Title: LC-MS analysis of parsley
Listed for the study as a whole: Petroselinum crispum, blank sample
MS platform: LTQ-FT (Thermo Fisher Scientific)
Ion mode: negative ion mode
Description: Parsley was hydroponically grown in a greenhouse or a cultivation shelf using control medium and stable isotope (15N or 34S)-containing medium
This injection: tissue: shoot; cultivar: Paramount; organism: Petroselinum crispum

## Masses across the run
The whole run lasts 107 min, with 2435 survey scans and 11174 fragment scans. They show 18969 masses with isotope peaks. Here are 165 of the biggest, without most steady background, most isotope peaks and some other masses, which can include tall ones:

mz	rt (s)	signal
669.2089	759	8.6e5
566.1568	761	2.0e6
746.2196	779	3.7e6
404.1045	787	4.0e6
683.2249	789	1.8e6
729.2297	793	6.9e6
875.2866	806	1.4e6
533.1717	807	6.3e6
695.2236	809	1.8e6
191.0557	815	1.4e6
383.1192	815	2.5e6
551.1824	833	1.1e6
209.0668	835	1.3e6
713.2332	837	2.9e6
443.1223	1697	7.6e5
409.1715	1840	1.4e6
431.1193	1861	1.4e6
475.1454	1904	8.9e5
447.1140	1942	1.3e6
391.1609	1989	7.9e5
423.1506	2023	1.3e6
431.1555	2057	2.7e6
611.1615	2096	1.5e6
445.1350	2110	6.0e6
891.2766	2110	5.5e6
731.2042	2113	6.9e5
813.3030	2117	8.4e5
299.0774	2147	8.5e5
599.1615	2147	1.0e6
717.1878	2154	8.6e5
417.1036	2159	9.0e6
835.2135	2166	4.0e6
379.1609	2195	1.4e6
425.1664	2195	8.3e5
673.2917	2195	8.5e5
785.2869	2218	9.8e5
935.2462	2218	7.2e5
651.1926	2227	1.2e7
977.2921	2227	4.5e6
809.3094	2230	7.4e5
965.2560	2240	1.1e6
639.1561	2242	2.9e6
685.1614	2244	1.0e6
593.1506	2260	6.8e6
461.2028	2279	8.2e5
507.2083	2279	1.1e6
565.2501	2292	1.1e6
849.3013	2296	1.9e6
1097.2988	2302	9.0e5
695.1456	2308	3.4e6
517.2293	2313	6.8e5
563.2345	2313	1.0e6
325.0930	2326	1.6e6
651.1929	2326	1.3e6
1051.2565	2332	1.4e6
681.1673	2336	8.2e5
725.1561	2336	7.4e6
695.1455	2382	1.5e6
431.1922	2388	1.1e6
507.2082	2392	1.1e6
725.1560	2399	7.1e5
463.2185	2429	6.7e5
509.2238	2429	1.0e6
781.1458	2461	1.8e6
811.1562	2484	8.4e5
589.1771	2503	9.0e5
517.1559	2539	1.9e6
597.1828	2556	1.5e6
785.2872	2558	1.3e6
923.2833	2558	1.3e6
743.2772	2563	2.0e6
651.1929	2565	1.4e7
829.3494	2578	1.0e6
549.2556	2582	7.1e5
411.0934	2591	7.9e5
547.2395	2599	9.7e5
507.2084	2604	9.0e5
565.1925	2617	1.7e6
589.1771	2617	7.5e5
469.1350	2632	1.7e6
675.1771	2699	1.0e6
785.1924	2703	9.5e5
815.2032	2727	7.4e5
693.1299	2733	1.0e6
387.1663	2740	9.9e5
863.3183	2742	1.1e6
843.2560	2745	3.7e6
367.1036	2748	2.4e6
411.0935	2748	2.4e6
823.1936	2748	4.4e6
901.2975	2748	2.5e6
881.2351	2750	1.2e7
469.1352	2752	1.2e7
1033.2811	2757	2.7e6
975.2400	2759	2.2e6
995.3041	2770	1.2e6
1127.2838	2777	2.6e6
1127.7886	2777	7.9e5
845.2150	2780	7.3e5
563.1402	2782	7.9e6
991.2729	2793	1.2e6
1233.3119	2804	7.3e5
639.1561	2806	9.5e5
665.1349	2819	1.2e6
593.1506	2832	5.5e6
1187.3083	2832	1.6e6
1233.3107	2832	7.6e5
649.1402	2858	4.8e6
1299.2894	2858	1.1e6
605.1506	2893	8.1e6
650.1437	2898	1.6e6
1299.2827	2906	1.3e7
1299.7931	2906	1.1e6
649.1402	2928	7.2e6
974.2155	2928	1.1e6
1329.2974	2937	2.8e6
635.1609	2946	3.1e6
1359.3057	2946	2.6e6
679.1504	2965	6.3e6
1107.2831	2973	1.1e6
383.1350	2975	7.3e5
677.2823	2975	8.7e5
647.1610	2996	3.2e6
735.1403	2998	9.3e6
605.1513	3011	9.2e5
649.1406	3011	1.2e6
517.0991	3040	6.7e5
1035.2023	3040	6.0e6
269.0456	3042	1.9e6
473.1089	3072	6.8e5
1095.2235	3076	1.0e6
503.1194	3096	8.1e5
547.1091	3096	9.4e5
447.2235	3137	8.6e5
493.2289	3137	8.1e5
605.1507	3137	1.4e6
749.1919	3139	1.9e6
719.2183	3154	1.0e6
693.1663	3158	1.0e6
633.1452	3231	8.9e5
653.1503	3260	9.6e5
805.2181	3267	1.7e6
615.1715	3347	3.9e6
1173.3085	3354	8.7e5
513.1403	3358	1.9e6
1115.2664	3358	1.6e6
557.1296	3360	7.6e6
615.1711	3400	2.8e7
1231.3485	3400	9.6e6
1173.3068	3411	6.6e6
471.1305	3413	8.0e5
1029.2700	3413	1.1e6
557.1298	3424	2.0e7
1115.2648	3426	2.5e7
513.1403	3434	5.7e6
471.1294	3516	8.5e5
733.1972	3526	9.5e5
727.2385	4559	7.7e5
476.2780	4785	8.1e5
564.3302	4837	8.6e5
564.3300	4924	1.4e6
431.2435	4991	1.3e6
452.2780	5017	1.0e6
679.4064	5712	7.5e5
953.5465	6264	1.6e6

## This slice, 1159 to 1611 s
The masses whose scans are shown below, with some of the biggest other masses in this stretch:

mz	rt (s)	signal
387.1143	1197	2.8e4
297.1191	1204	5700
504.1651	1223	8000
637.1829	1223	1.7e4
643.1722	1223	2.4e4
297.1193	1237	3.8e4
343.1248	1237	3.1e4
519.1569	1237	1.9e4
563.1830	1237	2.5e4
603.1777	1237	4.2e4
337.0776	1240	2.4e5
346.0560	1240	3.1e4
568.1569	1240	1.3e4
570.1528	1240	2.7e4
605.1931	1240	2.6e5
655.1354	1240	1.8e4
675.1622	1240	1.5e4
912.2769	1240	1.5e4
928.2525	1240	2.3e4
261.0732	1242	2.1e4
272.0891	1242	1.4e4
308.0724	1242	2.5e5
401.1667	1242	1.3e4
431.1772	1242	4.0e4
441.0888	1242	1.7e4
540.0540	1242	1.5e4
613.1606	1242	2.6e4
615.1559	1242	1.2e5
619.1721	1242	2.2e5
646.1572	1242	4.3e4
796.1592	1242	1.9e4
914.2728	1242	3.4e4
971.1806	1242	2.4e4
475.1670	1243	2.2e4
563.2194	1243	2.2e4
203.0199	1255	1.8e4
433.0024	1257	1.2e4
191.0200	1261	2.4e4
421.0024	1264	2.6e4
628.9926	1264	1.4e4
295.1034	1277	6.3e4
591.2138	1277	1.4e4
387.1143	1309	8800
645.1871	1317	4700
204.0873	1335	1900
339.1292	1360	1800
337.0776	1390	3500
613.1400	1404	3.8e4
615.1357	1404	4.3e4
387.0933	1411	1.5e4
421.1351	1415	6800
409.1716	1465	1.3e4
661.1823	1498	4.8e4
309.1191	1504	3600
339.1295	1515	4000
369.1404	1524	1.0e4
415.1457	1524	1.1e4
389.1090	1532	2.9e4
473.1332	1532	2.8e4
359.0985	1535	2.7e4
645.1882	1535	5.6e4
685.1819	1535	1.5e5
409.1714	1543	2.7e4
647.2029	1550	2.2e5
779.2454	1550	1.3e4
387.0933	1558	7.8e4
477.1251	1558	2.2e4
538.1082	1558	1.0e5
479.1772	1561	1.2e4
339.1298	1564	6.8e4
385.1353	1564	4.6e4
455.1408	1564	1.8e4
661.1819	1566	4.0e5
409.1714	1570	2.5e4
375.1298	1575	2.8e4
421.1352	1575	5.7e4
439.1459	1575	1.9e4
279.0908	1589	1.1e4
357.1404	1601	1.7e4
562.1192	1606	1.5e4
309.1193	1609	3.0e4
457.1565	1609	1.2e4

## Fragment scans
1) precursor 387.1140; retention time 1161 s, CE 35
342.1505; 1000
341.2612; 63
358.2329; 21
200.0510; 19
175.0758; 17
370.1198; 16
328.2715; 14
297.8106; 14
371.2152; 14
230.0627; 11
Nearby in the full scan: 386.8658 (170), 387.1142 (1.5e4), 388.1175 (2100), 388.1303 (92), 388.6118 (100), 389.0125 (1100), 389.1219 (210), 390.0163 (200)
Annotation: Best ion formula, uncertain: C13H23O13-. This scan alone may not settle the call. Much of the strong signal is not assigned to this ion.

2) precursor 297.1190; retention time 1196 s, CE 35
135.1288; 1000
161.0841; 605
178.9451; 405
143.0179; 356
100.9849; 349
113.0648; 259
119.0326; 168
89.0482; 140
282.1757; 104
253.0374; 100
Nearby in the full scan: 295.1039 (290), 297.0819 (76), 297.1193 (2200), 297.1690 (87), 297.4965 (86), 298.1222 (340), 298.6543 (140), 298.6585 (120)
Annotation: Best ion formula, uncertain: C11H21O9-. This scan alone may not settle the call. Much of the strong signal is not assigned to this ion.

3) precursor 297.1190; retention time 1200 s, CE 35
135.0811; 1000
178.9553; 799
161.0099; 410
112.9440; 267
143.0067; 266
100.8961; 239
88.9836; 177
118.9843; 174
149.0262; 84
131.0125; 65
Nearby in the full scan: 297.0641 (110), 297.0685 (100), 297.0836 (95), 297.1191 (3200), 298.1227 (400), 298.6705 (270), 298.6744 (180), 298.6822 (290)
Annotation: Best ion formula, uncertain: C11H21O9-. This scan alone may not settle the call. Much of the strong signal is not assigned to this ion.

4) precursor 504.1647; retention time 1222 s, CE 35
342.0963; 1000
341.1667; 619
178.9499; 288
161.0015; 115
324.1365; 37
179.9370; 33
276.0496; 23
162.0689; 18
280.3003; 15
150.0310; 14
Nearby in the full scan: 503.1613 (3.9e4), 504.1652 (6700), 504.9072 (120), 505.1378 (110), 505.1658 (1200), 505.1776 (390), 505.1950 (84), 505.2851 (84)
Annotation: Best ion formula, uncertain: C18H31O16-. The selected precursor is its M+1 isotope peak.

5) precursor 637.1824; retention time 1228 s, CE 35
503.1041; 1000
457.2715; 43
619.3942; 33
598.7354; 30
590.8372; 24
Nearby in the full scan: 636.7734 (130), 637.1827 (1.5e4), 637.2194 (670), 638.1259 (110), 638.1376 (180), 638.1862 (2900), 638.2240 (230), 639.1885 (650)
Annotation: Candidate ion formulas, none certain: C22H37O21- 0.86; C35H29N2O10- 0.13.

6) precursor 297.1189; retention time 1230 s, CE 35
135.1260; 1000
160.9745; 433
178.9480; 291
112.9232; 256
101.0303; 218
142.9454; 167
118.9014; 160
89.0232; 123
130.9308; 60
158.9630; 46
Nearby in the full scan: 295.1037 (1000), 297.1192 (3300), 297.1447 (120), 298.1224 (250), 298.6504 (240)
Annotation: The ion is C11H21O9-. This scan alone may not settle the call. Much of the strong signal is not assigned to this ion.

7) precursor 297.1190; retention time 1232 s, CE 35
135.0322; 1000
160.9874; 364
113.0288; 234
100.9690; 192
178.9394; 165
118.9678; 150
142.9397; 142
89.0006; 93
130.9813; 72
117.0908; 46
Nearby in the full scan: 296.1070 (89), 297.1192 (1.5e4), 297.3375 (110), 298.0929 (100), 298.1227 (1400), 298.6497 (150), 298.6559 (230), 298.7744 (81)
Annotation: The ion is C11H21O9-. This scan alone may not settle the call. Much of the strong signal is not assigned to this ion.

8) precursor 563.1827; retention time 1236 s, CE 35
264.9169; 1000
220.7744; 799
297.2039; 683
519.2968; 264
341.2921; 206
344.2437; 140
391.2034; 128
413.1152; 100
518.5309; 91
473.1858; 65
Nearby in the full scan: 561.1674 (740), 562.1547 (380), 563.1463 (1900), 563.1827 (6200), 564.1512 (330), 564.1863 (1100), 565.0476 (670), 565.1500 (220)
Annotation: Best ion formula, uncertain: C20H35O18-. This ion alone may not settle the call. Much of the strong signal is not assigned to this ion.

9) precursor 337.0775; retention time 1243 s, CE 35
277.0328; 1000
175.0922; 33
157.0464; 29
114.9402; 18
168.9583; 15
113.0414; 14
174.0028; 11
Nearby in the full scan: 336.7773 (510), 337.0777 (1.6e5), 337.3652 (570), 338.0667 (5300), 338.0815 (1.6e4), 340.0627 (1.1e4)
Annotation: Best ion formula, uncertain: C12H17O11-. This scan alone may not settle the call. Much of the strong signal is not assigned to this ion.

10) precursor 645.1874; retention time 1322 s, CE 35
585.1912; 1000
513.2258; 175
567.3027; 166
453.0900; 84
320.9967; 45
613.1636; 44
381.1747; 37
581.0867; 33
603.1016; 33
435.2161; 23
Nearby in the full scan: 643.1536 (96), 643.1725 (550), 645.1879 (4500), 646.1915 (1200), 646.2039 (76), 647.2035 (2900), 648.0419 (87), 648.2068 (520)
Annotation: Ion C32H32F3N2O7S-; neutral C32H33F3N2O7S, RDBE 16; structure open.
Peaks: m/z 513.2258 C30H32F3O4-; m/z 613.1636 C31H28F3N2O6S- (CH4O lost)

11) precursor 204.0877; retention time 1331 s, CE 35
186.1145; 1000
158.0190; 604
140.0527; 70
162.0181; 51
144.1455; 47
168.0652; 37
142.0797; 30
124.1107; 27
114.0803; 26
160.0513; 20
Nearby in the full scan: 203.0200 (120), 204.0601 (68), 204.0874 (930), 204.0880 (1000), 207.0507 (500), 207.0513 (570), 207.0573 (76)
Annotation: Best ion formula, uncertain: C8H14NO5-. Much of the strong signal is not assigned to this ion.

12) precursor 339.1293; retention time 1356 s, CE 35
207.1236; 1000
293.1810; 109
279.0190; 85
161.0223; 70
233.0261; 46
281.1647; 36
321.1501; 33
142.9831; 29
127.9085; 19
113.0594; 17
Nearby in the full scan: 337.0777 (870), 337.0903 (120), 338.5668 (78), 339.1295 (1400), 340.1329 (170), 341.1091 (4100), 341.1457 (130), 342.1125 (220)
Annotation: Candidate ion formulas, none certain: C13H23O10- 0.62.

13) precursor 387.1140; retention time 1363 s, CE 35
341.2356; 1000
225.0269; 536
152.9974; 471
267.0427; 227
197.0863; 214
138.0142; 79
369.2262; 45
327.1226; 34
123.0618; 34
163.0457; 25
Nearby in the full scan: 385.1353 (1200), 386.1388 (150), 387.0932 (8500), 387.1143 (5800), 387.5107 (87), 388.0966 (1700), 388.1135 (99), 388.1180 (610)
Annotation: Best ion formula, uncertain: C13H23O13-. This ion alone may not settle the call. Much of the strong signal is not assigned to this ion. The spectrum may be mixed.

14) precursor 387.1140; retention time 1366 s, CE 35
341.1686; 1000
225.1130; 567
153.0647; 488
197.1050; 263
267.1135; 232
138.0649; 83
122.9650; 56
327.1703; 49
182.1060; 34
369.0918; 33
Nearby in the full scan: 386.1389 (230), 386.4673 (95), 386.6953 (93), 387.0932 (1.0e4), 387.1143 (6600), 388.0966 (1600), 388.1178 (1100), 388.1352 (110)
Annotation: Best ion formula, uncertain: C13H23O13-. This ion alone may not settle the call. Much of the strong signal is not assigned to this ion. The spectrum may be mixed.

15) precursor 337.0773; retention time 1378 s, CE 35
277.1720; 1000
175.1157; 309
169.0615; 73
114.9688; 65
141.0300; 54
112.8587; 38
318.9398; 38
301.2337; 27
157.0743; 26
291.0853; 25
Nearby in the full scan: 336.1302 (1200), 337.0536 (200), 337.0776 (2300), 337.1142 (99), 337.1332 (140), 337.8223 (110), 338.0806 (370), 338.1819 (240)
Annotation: Not annotated.

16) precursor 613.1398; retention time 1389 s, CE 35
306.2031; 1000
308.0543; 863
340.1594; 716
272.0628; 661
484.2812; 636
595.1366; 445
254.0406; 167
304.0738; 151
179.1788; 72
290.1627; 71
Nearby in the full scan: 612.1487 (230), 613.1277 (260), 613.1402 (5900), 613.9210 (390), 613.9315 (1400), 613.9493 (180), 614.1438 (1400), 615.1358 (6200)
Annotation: Candidate ion formulas, none certain: C20H30N4O16P- 0.33.

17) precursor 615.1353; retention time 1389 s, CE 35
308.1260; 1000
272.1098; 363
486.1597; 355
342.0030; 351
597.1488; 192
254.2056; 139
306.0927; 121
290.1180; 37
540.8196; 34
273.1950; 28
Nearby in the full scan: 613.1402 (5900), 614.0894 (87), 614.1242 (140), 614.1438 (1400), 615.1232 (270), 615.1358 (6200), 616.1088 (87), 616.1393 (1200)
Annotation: Candidate ion formulas, none certain: C21H33N2O15P2- 0.13.

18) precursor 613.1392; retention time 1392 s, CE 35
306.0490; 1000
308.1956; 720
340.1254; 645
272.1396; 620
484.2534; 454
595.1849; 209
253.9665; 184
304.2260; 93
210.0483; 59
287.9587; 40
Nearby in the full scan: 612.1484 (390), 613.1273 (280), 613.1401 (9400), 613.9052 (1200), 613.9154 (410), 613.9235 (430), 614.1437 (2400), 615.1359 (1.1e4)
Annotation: Best ion formula, uncertain: C20H30N4O16P-. Estimated probability 0.61.
Peaks: m/z 253.9665 C4H2N2O11-•; m/z 306.0490 C9H13N3O7P-; m/z 340.1254 C12H22NO10-
Possible structures for C20H31N4O16P [M-H]- (probability): CMP-N-acetyl-beta-neuraminate, CC(=O)NC1C(O)CC(OP(=O)(O)OCC2OC(n3ccc(N)nc3=O)C(O)C2O)(C(=O)O)OC1C(O)C(O)CO: 29%; something else: 71%

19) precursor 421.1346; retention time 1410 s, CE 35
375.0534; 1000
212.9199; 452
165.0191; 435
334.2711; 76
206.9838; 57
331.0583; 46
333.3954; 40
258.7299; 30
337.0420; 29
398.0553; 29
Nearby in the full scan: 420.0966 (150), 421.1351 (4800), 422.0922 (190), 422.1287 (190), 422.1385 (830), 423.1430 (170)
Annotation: The ion is C17H25O12-. This scan alone may not settle the call. Much of the strong signal is not assigned to this ion.

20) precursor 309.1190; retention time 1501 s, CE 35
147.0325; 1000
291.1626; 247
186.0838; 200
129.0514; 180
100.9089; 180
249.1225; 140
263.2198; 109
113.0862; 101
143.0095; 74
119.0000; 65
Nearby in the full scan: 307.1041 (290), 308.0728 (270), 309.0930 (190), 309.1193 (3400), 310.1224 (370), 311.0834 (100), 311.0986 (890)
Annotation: Best ion formula, uncertain: C12H21O9-. This scan alone may not settle the call. Much of the strong signal is not assigned to this ion.

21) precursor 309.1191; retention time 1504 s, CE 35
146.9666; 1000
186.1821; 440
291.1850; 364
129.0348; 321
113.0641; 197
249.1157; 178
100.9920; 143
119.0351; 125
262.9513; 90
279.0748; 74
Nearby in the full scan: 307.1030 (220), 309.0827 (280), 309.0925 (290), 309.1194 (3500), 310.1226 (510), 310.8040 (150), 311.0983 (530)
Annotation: Best ion formula, uncertain: C12H21O9-. This scan alone may not settle the call. Much of the strong signal is not assigned to this ion.

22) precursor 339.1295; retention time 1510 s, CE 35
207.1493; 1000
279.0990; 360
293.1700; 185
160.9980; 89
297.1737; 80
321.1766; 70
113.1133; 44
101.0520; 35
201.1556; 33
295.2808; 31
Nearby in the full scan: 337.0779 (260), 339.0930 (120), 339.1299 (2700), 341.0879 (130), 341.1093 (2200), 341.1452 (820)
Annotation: The ion is C13H23O10-. This scan alone may not settle the call. Much of the strong signal is not assigned to this ion.

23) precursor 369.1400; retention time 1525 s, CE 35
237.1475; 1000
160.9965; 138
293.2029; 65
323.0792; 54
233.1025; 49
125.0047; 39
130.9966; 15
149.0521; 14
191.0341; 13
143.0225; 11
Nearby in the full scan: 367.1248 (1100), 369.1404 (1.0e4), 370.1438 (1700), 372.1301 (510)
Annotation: Best ion formula, uncertain: C14H25O11-. This scan alone may not settle the call. Much of the strong signal is not assigned to this ion.

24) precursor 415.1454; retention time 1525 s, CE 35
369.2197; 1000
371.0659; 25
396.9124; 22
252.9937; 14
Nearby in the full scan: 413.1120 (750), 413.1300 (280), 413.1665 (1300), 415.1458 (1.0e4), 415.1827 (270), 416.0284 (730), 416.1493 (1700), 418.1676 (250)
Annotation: Best ion formula, uncertain: C15H27O13-. This ion alone may not settle the call. Much of the strong signal is not assigned to this ion.

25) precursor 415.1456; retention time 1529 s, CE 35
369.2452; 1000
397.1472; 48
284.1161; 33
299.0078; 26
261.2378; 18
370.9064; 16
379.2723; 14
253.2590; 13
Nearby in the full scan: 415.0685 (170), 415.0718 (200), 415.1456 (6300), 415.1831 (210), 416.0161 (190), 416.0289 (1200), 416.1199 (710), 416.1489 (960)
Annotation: Best ion formula, uncertain: C15H27O13-. This ion alone may not settle the call. Much of the strong signal is not assigned to this ion.

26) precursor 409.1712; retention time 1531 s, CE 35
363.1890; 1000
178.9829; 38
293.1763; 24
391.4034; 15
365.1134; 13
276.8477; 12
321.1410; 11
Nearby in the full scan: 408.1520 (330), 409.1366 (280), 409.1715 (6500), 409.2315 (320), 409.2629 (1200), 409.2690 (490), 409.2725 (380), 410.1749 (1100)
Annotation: Best ion formula, uncertain: C17H29O11-. This scan alone may not settle the call. Much of the strong signal is not assigned to this ion.

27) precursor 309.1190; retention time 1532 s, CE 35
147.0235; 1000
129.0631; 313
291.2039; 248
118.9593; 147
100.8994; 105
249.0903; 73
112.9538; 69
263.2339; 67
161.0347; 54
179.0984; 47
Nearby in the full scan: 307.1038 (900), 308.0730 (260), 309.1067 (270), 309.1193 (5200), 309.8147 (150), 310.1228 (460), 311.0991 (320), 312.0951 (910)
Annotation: Best ion formula, uncertain: C12H21O9-. This ion alone may not settle the call. Estimated probability 0.73.

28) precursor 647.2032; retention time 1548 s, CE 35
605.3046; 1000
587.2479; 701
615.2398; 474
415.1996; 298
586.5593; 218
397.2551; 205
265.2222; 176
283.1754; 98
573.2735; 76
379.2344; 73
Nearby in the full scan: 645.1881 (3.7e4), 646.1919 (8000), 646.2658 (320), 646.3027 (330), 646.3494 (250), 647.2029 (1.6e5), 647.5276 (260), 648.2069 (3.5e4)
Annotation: Best ion formula, uncertain: C24H39O20-. Much of the strong signal is not assigned to this ion.

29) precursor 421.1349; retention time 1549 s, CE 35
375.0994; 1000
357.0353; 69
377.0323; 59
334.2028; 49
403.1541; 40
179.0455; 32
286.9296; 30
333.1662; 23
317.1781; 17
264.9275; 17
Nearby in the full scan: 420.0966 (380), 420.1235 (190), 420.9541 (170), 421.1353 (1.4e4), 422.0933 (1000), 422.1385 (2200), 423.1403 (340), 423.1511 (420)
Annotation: The ion is C17H25O12-. This scan alone may not settle the call. Much of the strong signal is not assigned to this ion.

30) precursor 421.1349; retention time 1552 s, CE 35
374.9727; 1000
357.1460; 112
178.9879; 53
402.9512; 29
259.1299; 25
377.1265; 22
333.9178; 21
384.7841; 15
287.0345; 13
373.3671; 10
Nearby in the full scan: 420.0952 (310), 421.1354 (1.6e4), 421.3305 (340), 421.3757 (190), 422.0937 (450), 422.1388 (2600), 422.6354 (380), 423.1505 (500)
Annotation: The ion is C17H25O12-. This scan alone may not settle the call. Much of the strong signal is not assigned to this ion.

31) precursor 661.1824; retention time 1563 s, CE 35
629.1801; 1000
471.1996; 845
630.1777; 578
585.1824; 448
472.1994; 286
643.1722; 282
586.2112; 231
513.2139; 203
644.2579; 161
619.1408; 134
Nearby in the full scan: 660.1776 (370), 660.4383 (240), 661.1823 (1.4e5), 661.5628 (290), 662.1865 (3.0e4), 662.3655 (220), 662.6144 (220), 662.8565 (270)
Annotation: Mass differences fit H2O to 643.1722.

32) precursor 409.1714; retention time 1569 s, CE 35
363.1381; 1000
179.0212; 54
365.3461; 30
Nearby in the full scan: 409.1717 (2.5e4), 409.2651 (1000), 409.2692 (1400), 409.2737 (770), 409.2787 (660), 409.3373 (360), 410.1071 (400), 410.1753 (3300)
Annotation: Best ion formula, uncertain: C17H29O11-. This scan alone may not settle the call. Much of the strong signal is not assigned to this ion.

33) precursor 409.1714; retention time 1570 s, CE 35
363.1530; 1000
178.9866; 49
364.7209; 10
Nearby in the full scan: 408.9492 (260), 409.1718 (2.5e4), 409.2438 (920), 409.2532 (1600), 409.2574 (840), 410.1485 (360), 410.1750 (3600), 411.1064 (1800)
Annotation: Best ion formula, uncertain: C17H29O11-. This scan alone may not settle the call. Much of the strong signal is not assigned to this ion.

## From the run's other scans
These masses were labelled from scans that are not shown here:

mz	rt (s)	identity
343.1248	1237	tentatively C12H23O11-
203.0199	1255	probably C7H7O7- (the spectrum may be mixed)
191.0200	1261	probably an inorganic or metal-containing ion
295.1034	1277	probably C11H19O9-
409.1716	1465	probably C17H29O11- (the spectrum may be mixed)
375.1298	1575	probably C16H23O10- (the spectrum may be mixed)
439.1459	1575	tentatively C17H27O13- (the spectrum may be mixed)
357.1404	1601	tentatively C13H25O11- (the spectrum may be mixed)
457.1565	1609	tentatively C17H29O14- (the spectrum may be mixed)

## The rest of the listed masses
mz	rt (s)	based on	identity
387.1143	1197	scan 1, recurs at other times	tentatively C13H23O13- (the spectrum may be mixed) (perhaps background, or a peak's tail)
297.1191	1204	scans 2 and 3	tentatively C11H21O9- (the spectrum may be mixed)
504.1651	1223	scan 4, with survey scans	probably an isotope peak of 503.1613
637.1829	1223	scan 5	unknown
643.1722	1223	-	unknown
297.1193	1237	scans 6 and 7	probably C11H21O9- (the spectrum may be mixed)
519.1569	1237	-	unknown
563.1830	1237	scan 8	tentatively C20H35O18- (the spectrum may be mixed)
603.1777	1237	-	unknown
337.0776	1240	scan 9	tentatively C12H17O11- (the spectrum may be mixed)
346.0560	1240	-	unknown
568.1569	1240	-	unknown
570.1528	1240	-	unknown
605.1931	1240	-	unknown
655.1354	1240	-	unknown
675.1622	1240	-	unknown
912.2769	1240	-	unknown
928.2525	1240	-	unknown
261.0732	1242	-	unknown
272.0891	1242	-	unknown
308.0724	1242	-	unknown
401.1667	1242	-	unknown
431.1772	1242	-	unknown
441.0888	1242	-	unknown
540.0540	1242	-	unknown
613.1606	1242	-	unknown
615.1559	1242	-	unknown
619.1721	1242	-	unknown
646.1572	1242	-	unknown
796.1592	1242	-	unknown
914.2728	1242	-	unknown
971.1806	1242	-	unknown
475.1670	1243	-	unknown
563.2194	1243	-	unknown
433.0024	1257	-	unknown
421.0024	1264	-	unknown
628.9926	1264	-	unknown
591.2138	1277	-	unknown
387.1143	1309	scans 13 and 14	tentatively C13H23O13- (the spectrum may be mixed)
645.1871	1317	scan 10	C32H32F3N2O7S-
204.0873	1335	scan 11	tentatively C8H14NO5- (the spectrum may be mixed)
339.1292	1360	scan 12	unknown
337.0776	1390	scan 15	unknown
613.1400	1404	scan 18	tentatively C20H30N4O16P-
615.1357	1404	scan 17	unknown
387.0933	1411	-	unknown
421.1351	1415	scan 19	probably C17H25O12- (the spectrum may be mixed)
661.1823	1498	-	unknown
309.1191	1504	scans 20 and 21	tentatively C12H21O9- (the spectrum may be mixed)
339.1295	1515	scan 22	probably C13H23O10- (the spectrum may be mixed)
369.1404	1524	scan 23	tentatively C14H25O11- (the spectrum may be mixed)
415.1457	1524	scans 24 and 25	tentatively C15H27O13- (the spectrum may be mixed)
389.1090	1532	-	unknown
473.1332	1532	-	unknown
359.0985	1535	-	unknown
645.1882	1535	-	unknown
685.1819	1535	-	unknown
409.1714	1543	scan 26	tentatively C17H29O11- (the spectrum may be mixed)
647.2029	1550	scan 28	tentatively C24H39O20- (the spectrum may be mixed)
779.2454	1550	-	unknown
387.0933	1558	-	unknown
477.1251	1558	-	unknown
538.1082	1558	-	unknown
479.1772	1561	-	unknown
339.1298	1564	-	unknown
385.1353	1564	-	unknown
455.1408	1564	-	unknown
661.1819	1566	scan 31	unknown
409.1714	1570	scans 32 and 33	tentatively C17H29O11- (the spectrum may be mixed)
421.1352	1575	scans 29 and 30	probably C17H25O12- (the spectrum may be mixed)
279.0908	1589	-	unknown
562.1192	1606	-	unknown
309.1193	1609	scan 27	tentatively C12H21O9-